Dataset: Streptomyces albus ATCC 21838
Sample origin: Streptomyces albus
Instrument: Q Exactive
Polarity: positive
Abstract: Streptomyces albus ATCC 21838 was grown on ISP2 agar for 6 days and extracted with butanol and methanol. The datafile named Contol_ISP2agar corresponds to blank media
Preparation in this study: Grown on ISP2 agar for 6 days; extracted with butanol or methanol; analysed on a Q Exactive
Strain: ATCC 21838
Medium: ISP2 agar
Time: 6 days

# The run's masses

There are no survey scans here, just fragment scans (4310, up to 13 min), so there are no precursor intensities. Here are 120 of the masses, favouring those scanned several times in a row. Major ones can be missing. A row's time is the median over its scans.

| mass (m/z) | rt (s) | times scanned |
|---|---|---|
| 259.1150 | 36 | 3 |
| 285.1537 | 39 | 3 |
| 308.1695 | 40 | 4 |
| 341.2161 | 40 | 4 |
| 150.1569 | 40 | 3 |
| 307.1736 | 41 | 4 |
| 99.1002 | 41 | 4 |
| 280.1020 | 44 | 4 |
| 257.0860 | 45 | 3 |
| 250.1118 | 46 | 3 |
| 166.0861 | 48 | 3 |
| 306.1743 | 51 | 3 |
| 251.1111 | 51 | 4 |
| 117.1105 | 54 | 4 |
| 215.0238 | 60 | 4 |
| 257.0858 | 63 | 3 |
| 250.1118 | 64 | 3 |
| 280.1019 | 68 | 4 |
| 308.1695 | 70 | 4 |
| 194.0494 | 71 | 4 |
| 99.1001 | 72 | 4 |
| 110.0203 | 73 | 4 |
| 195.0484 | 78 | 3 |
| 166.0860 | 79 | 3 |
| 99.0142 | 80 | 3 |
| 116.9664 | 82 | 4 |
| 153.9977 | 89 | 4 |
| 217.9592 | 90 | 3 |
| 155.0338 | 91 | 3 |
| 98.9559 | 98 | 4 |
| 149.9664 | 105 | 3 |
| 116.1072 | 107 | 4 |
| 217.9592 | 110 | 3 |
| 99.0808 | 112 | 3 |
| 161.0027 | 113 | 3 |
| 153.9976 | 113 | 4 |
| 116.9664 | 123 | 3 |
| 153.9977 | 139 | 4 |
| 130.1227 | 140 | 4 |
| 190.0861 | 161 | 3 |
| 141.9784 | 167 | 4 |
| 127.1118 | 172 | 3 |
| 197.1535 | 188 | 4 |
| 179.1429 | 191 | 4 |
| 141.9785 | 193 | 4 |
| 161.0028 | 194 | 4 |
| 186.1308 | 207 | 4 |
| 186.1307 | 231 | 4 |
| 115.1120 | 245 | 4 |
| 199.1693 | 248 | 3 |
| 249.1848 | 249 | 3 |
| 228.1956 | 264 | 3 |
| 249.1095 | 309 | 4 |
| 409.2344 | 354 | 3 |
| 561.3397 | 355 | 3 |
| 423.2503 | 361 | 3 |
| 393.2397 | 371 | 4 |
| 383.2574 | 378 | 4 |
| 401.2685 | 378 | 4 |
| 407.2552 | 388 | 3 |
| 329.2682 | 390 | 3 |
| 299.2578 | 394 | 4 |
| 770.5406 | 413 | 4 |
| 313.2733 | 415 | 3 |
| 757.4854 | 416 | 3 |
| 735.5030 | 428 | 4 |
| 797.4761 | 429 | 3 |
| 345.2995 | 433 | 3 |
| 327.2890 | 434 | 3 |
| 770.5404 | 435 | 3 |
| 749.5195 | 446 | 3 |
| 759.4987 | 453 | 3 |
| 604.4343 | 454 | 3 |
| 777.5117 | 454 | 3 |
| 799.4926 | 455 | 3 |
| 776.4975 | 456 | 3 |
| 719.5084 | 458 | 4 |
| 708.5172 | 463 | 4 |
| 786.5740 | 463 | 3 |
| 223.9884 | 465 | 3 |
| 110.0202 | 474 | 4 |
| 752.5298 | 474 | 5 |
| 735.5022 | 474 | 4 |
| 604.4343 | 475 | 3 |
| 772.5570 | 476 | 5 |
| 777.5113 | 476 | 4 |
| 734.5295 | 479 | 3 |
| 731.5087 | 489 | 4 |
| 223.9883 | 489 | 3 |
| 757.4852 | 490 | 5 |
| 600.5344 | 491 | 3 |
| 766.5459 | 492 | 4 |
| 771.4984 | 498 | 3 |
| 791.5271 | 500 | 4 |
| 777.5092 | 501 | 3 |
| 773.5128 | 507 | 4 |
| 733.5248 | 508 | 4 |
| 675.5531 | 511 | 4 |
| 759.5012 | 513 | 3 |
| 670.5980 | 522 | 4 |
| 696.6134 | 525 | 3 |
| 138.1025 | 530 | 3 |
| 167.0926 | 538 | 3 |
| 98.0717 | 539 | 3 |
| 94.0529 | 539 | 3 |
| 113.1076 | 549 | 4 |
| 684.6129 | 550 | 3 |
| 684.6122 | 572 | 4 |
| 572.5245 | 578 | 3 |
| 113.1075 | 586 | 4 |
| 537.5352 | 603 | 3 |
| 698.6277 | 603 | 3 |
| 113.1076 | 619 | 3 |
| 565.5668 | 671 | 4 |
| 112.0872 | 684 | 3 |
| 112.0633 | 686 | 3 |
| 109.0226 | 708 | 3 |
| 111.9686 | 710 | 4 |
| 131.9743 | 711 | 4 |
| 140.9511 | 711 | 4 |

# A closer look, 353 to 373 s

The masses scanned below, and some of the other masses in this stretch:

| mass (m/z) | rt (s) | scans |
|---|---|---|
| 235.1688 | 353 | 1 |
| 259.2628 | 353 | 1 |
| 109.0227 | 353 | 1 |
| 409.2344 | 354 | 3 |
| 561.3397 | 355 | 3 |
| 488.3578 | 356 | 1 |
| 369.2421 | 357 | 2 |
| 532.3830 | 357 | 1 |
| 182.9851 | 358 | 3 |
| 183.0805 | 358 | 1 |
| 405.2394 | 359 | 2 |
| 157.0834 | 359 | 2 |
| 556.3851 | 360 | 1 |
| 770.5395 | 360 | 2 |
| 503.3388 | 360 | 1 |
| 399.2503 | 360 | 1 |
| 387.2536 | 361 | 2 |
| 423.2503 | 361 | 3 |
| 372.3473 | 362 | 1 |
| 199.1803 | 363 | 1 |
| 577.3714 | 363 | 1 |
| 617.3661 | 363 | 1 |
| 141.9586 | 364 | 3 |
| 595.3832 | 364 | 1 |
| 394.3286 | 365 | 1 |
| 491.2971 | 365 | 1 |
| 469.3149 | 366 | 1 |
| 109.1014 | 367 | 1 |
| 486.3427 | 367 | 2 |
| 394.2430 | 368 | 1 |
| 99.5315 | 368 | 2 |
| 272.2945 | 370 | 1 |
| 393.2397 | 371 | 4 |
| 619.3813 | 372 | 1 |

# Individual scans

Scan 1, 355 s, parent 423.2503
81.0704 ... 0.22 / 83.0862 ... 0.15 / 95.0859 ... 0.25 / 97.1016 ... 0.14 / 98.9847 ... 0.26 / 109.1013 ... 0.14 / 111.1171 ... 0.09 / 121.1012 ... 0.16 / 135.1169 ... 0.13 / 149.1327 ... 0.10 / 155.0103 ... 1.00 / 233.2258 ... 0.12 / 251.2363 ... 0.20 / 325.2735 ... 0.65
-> A weak lead: LPA 17:1, C20H39O7P, [M+H]+.
Peak assignments:
- 81.0704 C6H9+
- 83.0862 C6H11+
- 95.0859 C7H11+
- 97.1016 C7H13+
- 98.9847 H4O4P+
- 109.1013 C8H13+
- 111.1171 C8H15+
- 121.1012 C9H13+
- 135.1169 C10H15+
- 149.1327 C11H17+
- 155.0103 C3H8O5P+
- 325.2735 C20H37O3+ (H3PO4 lost)

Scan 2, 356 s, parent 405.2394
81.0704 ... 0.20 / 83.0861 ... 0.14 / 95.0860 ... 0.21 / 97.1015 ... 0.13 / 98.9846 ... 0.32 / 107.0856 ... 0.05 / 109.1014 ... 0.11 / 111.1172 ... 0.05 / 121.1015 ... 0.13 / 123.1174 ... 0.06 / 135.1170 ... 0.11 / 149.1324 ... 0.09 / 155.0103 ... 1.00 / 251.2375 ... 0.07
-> Appears at about the same time as scan 1, and the two masses fit one molecule, C20H39O7P, as [M+H]+ there and [M+H-H2O]+ here. That would make the ion C20H38O6P+.
Peak assignments:
- 81.0704 C6H9+
- 83.0861 C6H11+
- 95.0860 C7H11+
- 97.1015 C7H13+
- 98.9846 H4O4P+
- 107.0856 C8H11+
- 109.1014 C8H13+
- 111.1172 C8H15+
- 121.1015 C9H13+
- 123.1174 C9H15+
- 135.1170 C10H15+
- 149.1324 C11H17+
- 155.0103 C3H8O5P+
- 251.2375 C17H31O+ (C3H7O5P lost)

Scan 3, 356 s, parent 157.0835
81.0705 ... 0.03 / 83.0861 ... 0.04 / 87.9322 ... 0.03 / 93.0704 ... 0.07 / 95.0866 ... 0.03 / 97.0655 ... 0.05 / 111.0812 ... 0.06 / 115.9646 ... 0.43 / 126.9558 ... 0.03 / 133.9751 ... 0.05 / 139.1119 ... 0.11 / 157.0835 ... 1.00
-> Formula: undetermined. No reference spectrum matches.

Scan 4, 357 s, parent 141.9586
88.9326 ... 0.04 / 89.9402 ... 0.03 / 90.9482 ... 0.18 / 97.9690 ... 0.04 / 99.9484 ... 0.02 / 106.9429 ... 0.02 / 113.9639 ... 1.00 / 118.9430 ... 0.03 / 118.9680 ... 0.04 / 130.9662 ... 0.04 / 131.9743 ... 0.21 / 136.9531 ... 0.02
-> Reads as inorganic or metal-containing ion.

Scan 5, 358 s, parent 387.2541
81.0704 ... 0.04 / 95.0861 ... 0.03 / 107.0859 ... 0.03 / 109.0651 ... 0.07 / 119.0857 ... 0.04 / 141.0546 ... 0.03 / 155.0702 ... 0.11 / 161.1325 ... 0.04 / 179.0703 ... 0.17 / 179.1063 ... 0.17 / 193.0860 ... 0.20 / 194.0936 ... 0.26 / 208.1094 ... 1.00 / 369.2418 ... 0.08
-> Ion C24H35O4+, likely [M+H]+ of C24H34O4; structure open.
Possible structures for C24H34O4 [M+H]+ (probability):
- Actinopyrone b, CC=C(C)C(O)C(C)C=C(C)C=CCC(C)=CCc1oc(OC)cc(=O)c1C 0.28
- CC=C(C)C(O)C(C)C=C(C)C=CCC(C)C=Cc1oc(=O)c(C)c(O)c1C 0.14
- none of these 0.58
Peak assignments:
- 81.0704 C6H9+
- 109.0651 C7H9O+
- 119.0857 C9H11+
- 155.0702 C8H11O3+
- 179.0703 C10H11O3+
- 179.1063 C11H15O2+
- 193.0860 C11H13O3+ (C13H22O lost)
- 194.0936 C11H14O3+•
- 208.1094 C12H16O3+•
- 369.2418 C24H33O3+ (H2O lost)

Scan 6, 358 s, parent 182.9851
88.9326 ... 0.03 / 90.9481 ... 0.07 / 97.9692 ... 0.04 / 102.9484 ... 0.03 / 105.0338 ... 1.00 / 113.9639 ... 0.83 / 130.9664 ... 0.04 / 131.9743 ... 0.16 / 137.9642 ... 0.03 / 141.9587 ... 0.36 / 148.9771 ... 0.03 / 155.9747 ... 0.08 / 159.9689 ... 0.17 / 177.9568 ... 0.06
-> Reads as inorganic or metal-containing ion.

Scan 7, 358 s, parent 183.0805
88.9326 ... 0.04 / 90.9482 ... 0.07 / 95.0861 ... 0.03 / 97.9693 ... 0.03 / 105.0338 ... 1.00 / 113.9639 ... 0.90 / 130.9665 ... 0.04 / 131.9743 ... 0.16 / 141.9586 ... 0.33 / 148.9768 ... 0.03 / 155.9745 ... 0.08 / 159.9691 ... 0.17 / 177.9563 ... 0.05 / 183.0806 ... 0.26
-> [M+H]+ of C13H10O, probably Benzophenone, O=C(c1ccccc1)c1ccccc1. Some main peaks are unassigned, so the spectrum may be mixed.

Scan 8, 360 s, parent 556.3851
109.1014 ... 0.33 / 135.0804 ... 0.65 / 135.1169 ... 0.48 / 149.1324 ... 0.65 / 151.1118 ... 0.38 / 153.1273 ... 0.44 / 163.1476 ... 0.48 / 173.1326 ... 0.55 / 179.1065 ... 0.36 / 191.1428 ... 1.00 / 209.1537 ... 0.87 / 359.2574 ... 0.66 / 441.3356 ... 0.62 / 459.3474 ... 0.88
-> Tentative composition C30H54NO8+. Another ion of the same compound would help confirm this.
Peak assignments:
- 109.1014 C8H13+
- 135.0804 C9H11O+
- 135.1169 C10H15+
- 149.1324 C11H17+
- 151.1118 C10H15O+
- 153.1273 C10H17O+
- 163.1476 C12H19+
- 173.1326 C13H17+
- 179.1065 C11H15O2+
- 191.1428 C13H19O+
- 209.1537 C13H21O2+
- 441.3356 C29H45O3+
- 459.3474 C29H47O4+

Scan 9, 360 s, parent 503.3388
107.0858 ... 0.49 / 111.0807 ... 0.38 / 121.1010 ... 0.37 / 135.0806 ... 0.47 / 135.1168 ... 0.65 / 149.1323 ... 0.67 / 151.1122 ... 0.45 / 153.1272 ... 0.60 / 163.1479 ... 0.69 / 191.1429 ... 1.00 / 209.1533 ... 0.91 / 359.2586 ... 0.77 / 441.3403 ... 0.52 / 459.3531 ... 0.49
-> Low-mass fragments fit 163.1479 C12H19+, 151.1122 C10H15O+, 149.1323 C11H17+, 135.1168 C10H15+, 135.0806 C9H11O+, 121.1010 C9H13+, 111.0807 C7H11O+, 107.0858 C8H11+. Formula: undetermined. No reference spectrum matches.

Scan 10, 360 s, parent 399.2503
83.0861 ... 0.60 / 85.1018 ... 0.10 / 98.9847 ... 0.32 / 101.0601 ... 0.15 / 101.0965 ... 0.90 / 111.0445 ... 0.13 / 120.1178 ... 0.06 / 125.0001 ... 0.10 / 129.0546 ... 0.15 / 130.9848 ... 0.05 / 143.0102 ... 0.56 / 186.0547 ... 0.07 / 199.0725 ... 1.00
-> Tentative composition C18H40O7P+. This spectrum alone may not be enough to confirm it.
Possible structures for C18H39O7P [M+H]+ (probability):
- Tri(butoxyethyl)phosphate, CCCCOCCOP(=O)(OCCOCCCC)OCCOCCCC 0.43
- none of these 0.57
Peak assignments:
- 83.0861 C6H11+
- 85.1018 C6H13+
- 98.9847 H4O4P+
- 101.0601 C5H9O2+
- 101.0965 C6H13O+
- 111.0445 C6H7O2+
- 125.0001 C2H6O4P+
- 129.0546 C6H9O3+
- 143.0102 C2H8O5P+
- 199.0725 C6H16O5P+

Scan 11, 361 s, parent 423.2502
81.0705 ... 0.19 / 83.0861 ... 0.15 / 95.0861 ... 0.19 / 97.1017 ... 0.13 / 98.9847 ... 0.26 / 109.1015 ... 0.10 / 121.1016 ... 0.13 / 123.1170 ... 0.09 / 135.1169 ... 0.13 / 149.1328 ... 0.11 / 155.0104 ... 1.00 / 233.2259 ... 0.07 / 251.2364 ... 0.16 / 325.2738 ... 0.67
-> A weak lead: LPA 17:1, C20H39O7P, [M+H]+.
Peak assignments:
- 81.0705 C6H9+
- 83.0861 C6H11+
- 95.0861 C7H11+
- 97.1017 C7H13+
- 98.9847 H4O4P+
- 109.1015 C8H13+
- 121.1016 C9H13+
- 123.1170 C9H15+
- 135.1169 C10H15+
- 149.1328 C11H17+
- 155.0104 C3H8O5P+
- 233.2259 C17H29+
- 251.2364 C17H31O+ (C3H9O6P lost)
- 325.2738 C20H37O3+ (H3PO4 lost)

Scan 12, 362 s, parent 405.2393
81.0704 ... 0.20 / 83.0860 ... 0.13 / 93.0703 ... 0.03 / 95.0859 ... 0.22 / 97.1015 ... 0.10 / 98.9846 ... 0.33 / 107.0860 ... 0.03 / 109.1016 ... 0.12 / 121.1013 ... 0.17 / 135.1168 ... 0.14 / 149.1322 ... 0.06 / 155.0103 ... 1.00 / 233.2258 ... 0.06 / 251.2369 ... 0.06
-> Appears at about the same time as scan 1, and together they fit one molecule, C20H39O7P, as [M+H]+ there and [M+H-H2O]+ here. The ion is then C20H38O6P+.
Peak assignments:
- 81.0704 C6H9+
- 83.0860 C6H11+
- 95.0859 C7H11+
- 97.1015 C7H13+
- 98.9846 H4O4P+
- 109.1016 C8H13+
- 121.1013 C9H13+
- 135.1168 C10H15+
- 149.1322 C11H17+
- 155.0103 C3H8O5P+
- 251.2369 C17H31O+ (C3H7O5P lost)

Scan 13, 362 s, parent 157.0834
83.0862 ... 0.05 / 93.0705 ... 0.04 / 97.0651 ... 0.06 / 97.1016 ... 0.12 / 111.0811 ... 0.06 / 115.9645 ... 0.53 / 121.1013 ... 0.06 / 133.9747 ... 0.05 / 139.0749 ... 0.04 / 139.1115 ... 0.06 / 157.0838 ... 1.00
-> Formula: undetermined. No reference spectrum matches.

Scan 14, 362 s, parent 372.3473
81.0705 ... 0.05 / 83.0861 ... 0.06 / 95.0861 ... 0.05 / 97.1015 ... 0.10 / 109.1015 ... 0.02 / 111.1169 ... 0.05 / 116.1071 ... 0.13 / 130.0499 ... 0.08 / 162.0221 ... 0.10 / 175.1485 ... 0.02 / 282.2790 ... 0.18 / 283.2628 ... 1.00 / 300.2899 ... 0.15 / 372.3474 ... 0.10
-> Ion C22H46NO3+, likely [M+H]+ of C22H45NO3; structure open. Class: Fatty Acyls.
Peak assignments:
- 81.0705 C6H9+
- 83.0861 C6H11+
- 95.0861 C7H11+
- 97.1015 C7H13+
- 111.1169 C8H15+
- 116.1071 C6H14NO+
- 282.2790 C18H36NO+ (C4H10O2 lost)
- 283.2628 C18H35O2+ (C4H11NO lost)
- 300.2899 C18H38NO2+ (C4H8O lost)
- 372.3474 C22H46NO3+ precursor

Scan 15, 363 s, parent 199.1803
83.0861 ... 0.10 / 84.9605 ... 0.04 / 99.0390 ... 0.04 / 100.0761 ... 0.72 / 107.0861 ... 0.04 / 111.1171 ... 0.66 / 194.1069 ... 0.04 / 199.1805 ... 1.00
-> Ion formula C11H23N2O+; adduct and structure open. Another ion of the same compound would help confirm this.
Peak assignments:
- 83.0861 C6H11+ (C5H12N2O lost)
- 100.0761 C5H10NO+ (C6H13N lost)
- 107.0861 C8H11+
- 111.1171 C8H15+ (C3H8N2O lost)
- 199.1805 C11H23N2O+ precursor

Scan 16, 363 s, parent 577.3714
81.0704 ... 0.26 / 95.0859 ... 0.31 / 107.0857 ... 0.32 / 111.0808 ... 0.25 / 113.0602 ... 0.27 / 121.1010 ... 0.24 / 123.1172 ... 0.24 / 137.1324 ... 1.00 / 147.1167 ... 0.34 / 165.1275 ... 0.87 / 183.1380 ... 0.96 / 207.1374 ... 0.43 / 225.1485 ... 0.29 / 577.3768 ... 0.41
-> Tentative composition C33H53O8+. Another ion of the same compound would help confirm this.
Peak assignments:
- 81.0704 C6H9+
- 95.0859 C7H11+
- 107.0857 C8H11+
- 111.0808 C7H11O+
- 113.0602 C6H9O2+
- 121.1010 C9H13+
- 123.1172 C9H15+
- 137.1324 C10H17+
- 147.1167 C11H15+
- 165.1275 C11H17O+
- 183.1380 C11H19O2+
- 207.1374 C13H19O2+
- 225.1485 C13H21O3+
- 577.3768 C33H53O8+ precursor

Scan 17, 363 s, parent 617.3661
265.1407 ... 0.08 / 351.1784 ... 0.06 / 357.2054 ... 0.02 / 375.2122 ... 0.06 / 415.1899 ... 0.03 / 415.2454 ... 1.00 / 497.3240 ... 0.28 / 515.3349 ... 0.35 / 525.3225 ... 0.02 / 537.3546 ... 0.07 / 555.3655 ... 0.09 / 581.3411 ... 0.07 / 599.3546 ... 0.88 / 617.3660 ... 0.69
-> Tentative composition C33H54NaO9+.
Peak assignments:
- 265.1407 C13H22NaO4+
- 351.1784 C17H28NaO6+
- 415.2454 C23H36NaO5+
- 497.3240 C29H46NaO5+ (C4H8O4 lost)
- 515.3349 C29H48NaO6+ (C4H6O3 lost)
- 537.3546 C32H50NaO5+ (CH4O4 lost)
- 555.3655 C32H52NaO6+ (CH2O3 lost)
- 599.3546 C33H52NaO8+ (H2O lost)
- 617.3660 C33H54NaO9+ precursor

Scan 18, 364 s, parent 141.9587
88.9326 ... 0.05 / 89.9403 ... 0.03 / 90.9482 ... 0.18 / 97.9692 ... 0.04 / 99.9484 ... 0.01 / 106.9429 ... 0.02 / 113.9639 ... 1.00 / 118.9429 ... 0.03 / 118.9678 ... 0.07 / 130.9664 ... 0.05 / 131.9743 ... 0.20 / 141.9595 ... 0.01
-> Reads as inorganic or metal-containing ion.

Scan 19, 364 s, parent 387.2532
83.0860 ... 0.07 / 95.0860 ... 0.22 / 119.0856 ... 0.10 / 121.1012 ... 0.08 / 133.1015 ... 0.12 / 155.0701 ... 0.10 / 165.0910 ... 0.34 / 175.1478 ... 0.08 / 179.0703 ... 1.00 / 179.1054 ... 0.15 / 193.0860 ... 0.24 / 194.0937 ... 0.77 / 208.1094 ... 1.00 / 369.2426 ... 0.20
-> Tentative composition C24H35O4+.
Peak assignments:
- 83.0860 C6H11+
- 95.0860 C7H11+
- 119.0856 C9H11+
- 121.1012 C9H13+
- 133.1015 C10H13+
- 155.0701 C8H11O3+
- 165.0910 C10H13O2+
- 175.1478 C13H19+
- 179.0703 C10H11O3+
- 193.0860 C11H13O3+ (C13H22O lost)
- 194.0937 C11H14O3+•
- 208.1094 C12H16O3+•
- 369.2426 C24H33O3+ (H2O lost)

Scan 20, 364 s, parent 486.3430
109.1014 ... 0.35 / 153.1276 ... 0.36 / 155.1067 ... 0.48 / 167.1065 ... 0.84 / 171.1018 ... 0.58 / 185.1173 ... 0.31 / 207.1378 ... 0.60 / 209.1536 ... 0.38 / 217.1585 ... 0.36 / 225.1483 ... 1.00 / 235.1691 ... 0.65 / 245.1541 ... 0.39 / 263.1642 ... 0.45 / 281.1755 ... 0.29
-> Ion C26H48NO7+, likely [M+NH4]+ of C26H44O7; structure open.
Peak assignments:
- 109.1014 C8H13+
- 153.1276 C10H17O+
- 155.1067 C9H15O2+
- 167.1065 C10H15O2+
- 171.1018 C9H15O3+
- 185.1173 C10H17O3+
- 207.1378 C13H19O2+
- 209.1536 C13H21O2+
- 217.1585 C15H21O+
- 225.1483 C13H21O3+
- 235.1691 C15H23O2+
- 245.1541 C16H21O2+
- 263.1642 C16H23O3+
- 281.1755 C16H25O4+

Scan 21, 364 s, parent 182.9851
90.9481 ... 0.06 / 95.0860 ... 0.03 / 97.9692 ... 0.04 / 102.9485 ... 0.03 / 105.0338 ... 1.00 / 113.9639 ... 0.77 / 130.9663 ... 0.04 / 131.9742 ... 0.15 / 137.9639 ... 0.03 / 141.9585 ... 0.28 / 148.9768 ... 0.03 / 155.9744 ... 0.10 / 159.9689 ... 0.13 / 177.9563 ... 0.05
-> Reads as inorganic or metal-containing ion.

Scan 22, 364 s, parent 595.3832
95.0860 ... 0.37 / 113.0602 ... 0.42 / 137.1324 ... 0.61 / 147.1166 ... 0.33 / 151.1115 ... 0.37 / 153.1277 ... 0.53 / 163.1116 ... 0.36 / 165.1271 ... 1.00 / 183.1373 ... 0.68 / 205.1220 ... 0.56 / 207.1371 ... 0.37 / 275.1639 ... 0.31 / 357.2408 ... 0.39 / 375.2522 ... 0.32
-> Tentative composition C33H55O9+.
Peak assignments:
- 95.0860 C7H11+
- 113.0602 C6H9O2+
- 137.1324 C10H17+
- 147.1166 C11H15+
- 151.1115 C10H15O+
- 153.1277 C10H17O+
- 163.1116 C11H15O+
- 165.1271 C11H17O+
- 205.1220 C13H17O2+
- 275.1639 C17H23O3+
- 375.2522 C23H35O4+

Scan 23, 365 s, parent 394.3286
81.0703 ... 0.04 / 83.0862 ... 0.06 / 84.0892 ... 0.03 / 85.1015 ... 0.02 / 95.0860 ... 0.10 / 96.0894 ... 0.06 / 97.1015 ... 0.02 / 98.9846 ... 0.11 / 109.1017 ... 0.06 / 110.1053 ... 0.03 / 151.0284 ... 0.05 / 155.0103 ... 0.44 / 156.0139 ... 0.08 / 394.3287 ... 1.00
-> Elutes with scan 14, and the two masses fit one molecule, C22H45NO3, as [M+H]+ there and [M+Na]+ here. So this ion is probably C22H45NNaO3+.

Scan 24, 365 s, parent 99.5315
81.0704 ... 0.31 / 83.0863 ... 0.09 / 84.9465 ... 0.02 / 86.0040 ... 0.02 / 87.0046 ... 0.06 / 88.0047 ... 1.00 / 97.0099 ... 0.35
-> Formula: undetermined. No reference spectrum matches.

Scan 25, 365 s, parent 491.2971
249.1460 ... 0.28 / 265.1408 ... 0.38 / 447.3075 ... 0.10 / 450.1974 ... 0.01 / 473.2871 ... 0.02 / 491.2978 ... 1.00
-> Appears at about the same time as scan 20, and together they fit one molecule, C26H44O7, as [M+NH4]+ there and [M+Na]+ here. So this ion is probably C26H44NaO7+.
Possible structures for C26H44O7 [M+Na]+ (probability):
- CCCC1OC(=O)C(C)C2CCC(O2)C(CO)C(CCC)OC(=O)C(C)C2CCC(O2)C1C (in silico) 0.09
- CCCC1OC(=O)C(C)C2CCC(O2)C(C)C(CCCO)OC(=O)C(C)C2CCC(O2)C1C (in silico) 0.03
- none of these 0.88
Peak assignments:
- 249.1460 C13H22NaO3+
- 265.1408 C13H22NaO4+
- 447.3075 C25H44NaO5+ (CO2 lost)
- 473.2871 C26H42NaO6+ (H2O lost)
- 491.2978 C26H44NaO7+ precursor

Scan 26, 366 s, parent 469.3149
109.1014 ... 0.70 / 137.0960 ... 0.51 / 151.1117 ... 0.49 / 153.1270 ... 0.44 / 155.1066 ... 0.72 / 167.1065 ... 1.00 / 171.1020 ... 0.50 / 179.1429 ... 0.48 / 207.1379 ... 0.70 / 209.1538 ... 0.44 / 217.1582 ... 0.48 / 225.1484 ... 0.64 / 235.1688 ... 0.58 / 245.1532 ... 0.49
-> Appears at about the same time as scan 20, and the two masses fit one molecule, C26H44O7, as [M+NH4]+ there and [M+H]+ here. That would make the ion C26H45O7+.
Peak assignments:
- 109.1014 C8H13+
- 137.0960 C9H13O+
- 151.1117 C10H15O+
- 153.1270 C10H17O+
- 155.1066 C9H15O2+
- 167.1065 C10H15O2+
- 171.1020 C9H15O3+
- 179.1429 C12H19O+
- 207.1379 C13H19O2+
- 209.1538 C13H21O2+
- 217.1582 C15H21O+
- 225.1484 C13H21O3+
- 235.1688 C15H23O2+
- 245.1532 C16H21O2+

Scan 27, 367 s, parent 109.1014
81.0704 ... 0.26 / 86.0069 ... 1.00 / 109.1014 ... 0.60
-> Ion formula C8H13+; adduct and structure open. May be an in-source fragment.

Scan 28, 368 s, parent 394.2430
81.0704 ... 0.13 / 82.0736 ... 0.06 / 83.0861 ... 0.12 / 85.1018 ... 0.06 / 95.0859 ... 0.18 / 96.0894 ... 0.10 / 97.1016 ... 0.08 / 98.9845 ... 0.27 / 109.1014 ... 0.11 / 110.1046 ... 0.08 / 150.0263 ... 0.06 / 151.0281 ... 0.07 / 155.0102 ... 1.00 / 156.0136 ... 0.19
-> Ion C19H38O6P+, likely [M+H]+ of C19H37O6P; structure open. Class: Glycerophospholipids. The selected precursor is its M+1 isotope peak.

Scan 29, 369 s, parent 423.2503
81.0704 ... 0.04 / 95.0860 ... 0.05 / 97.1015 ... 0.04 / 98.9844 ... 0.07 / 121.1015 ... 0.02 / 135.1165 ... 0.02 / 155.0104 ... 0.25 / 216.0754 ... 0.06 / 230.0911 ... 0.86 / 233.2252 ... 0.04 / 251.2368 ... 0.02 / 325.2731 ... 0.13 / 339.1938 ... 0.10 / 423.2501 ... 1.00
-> Ion C20H40O7P+, likely [M+H]+ of C20H39O7P; structure open. Class: Glycerophospholipids. This scan alone may not settle the call.
Peak assignments:
- 81.0704 C6H9+
- 95.0860 C7H11+
- 97.1015 C7H13+
- 98.9844 H4O4P+
- 155.0104 C3H8O5P+
- 325.2731 C20H37O3+ (H3PO4 lost)
- 339.1938 C15H32O6P+ (C5H8O lost)
- 423.2501 C20H40O7P+ precursor

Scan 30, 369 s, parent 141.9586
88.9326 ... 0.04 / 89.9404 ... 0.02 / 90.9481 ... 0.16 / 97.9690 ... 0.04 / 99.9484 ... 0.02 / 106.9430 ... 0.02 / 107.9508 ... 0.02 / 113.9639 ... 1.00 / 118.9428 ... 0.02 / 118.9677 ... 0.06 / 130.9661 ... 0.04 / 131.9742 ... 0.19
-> Reads as inorganic or metal-containing ion.

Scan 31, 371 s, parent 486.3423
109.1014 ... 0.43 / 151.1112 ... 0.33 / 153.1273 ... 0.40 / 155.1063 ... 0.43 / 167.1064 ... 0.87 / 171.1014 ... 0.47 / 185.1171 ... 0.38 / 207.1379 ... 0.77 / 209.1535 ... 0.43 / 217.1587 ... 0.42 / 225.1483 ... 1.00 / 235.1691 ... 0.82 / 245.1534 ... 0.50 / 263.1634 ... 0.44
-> Ion C26H48NO7+, likely [M+NH4]+ of C26H44O7; structure open.
Peak assignments:
- 109.1014 C8H13+
- 151.1112 C10H15O+
- 153.1273 C10H17O+
- 155.1063 C9H15O2+
- 167.1064 C10H15O2+
- 171.1014 C9H15O3+
- 185.1171 C10H17O3+
- 207.1379 C13H19O2+
- 209.1535 C13H21O2+
- 217.1587 C15H21O+
- 225.1483 C13H21O3+
- 235.1691 C15H23O2+
- 245.1534 C16H21O2+

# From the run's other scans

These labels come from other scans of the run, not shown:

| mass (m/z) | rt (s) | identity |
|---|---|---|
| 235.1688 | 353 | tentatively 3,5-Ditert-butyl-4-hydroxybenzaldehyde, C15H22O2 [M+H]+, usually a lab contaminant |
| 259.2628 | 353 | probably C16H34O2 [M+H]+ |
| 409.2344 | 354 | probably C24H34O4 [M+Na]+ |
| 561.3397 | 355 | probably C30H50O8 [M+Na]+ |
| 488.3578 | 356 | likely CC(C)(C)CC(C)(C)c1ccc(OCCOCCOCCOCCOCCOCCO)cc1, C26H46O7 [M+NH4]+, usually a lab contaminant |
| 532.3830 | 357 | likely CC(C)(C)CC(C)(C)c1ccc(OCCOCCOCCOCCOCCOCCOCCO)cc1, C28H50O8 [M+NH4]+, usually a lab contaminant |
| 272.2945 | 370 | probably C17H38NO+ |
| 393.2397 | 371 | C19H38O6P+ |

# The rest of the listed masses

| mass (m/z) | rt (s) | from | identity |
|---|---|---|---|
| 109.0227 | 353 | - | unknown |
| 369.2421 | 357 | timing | probably [M+H-H2O]+ of the molecule that gives 387.2536 (C24H34O4) |
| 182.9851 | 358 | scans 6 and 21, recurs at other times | probably an inorganic or metal-containing ion (perhaps background, or a peak's tail) |
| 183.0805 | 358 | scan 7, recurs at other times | likely Benzophenone, C13H10O [M+H]+ (the spectrum may be mixed), usually a lab contaminant (perhaps background, or a peak's tail) |
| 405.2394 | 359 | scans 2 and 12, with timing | probably [M+H-H2O]+ of the molecule that gives 423.2503 (tentatively LPA 17:1) |
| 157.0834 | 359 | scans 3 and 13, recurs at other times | unknown (perhaps background, or a peak's tail) |
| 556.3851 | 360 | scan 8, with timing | probably [M+NH4]+ of the molecule that gives 561.3397 (C30H50O8) |
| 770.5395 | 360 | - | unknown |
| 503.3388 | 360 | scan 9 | unknown |
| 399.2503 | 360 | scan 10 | tentatively C18H40O7P+ |
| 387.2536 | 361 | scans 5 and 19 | probably C24H34O4 [M+H]+ |
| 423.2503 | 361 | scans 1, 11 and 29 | tentatively LPA 17:1, C20H39O7P [M+H]+ |
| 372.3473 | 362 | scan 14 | probably C22H45NO3 [M+H]+ |
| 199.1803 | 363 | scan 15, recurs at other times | probably C11H23N2O+ (perhaps background, or a peak's tail) |
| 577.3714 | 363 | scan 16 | tentatively C33H53O8+ |
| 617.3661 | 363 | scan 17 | tentatively C33H54NaO9+ |
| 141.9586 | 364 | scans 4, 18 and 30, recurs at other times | probably an inorganic or metal-containing ion (perhaps background, or a peak's tail) |
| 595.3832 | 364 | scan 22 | tentatively C33H55O9+ |
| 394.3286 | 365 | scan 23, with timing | probably [M+Na]+ of the molecule that gives 372.3473 (C22H45NO3) |
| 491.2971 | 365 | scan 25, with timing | probably [M+Na]+ of the molecule that gives 486.3427 (C26H44O7) |
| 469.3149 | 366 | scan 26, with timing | probably [M+H]+ of the molecule that gives 486.3427 (C26H44O7) |
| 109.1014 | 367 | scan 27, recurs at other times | probably C8H13+ (perhaps background, or a peak's tail) |
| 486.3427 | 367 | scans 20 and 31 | probably C26H44O7 [M+NH4]+ |
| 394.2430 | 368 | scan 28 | perhaps an isotope peak of C19H38O6P+ |
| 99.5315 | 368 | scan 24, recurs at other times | unknown (perhaps background, or a peak's tail) |
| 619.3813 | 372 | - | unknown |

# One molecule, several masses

- At 355 s, 2 masses probably come from one molecule, C30H50O8: 561.3397 [M+Na]+ and 556.3851 [M+NH4]+.
- At 361 s, 2 masses probably come from one molecule, C24H34O4: 387.2536 [M+H]+ and 369.2421 [M+H-H2O]+.
- At 361 s, 2 masses probably come from one molecule, tentatively LPA 17:1 (C20H39O7P): 423.2503 [M+H]+ and 405.2394 [M+H-H2O]+.
- At 362 s, 2 masses probably come from one molecule, C22H45NO3: 372.3473 [M+H]+ and 394.3286 [M+Na]+.
- At 367 s, 3 masses probably come from one molecule, C26H44O7: 486.3427 [M+NH4]+, 469.3149 [M+H]+ and 491.2971 [M+Na]+.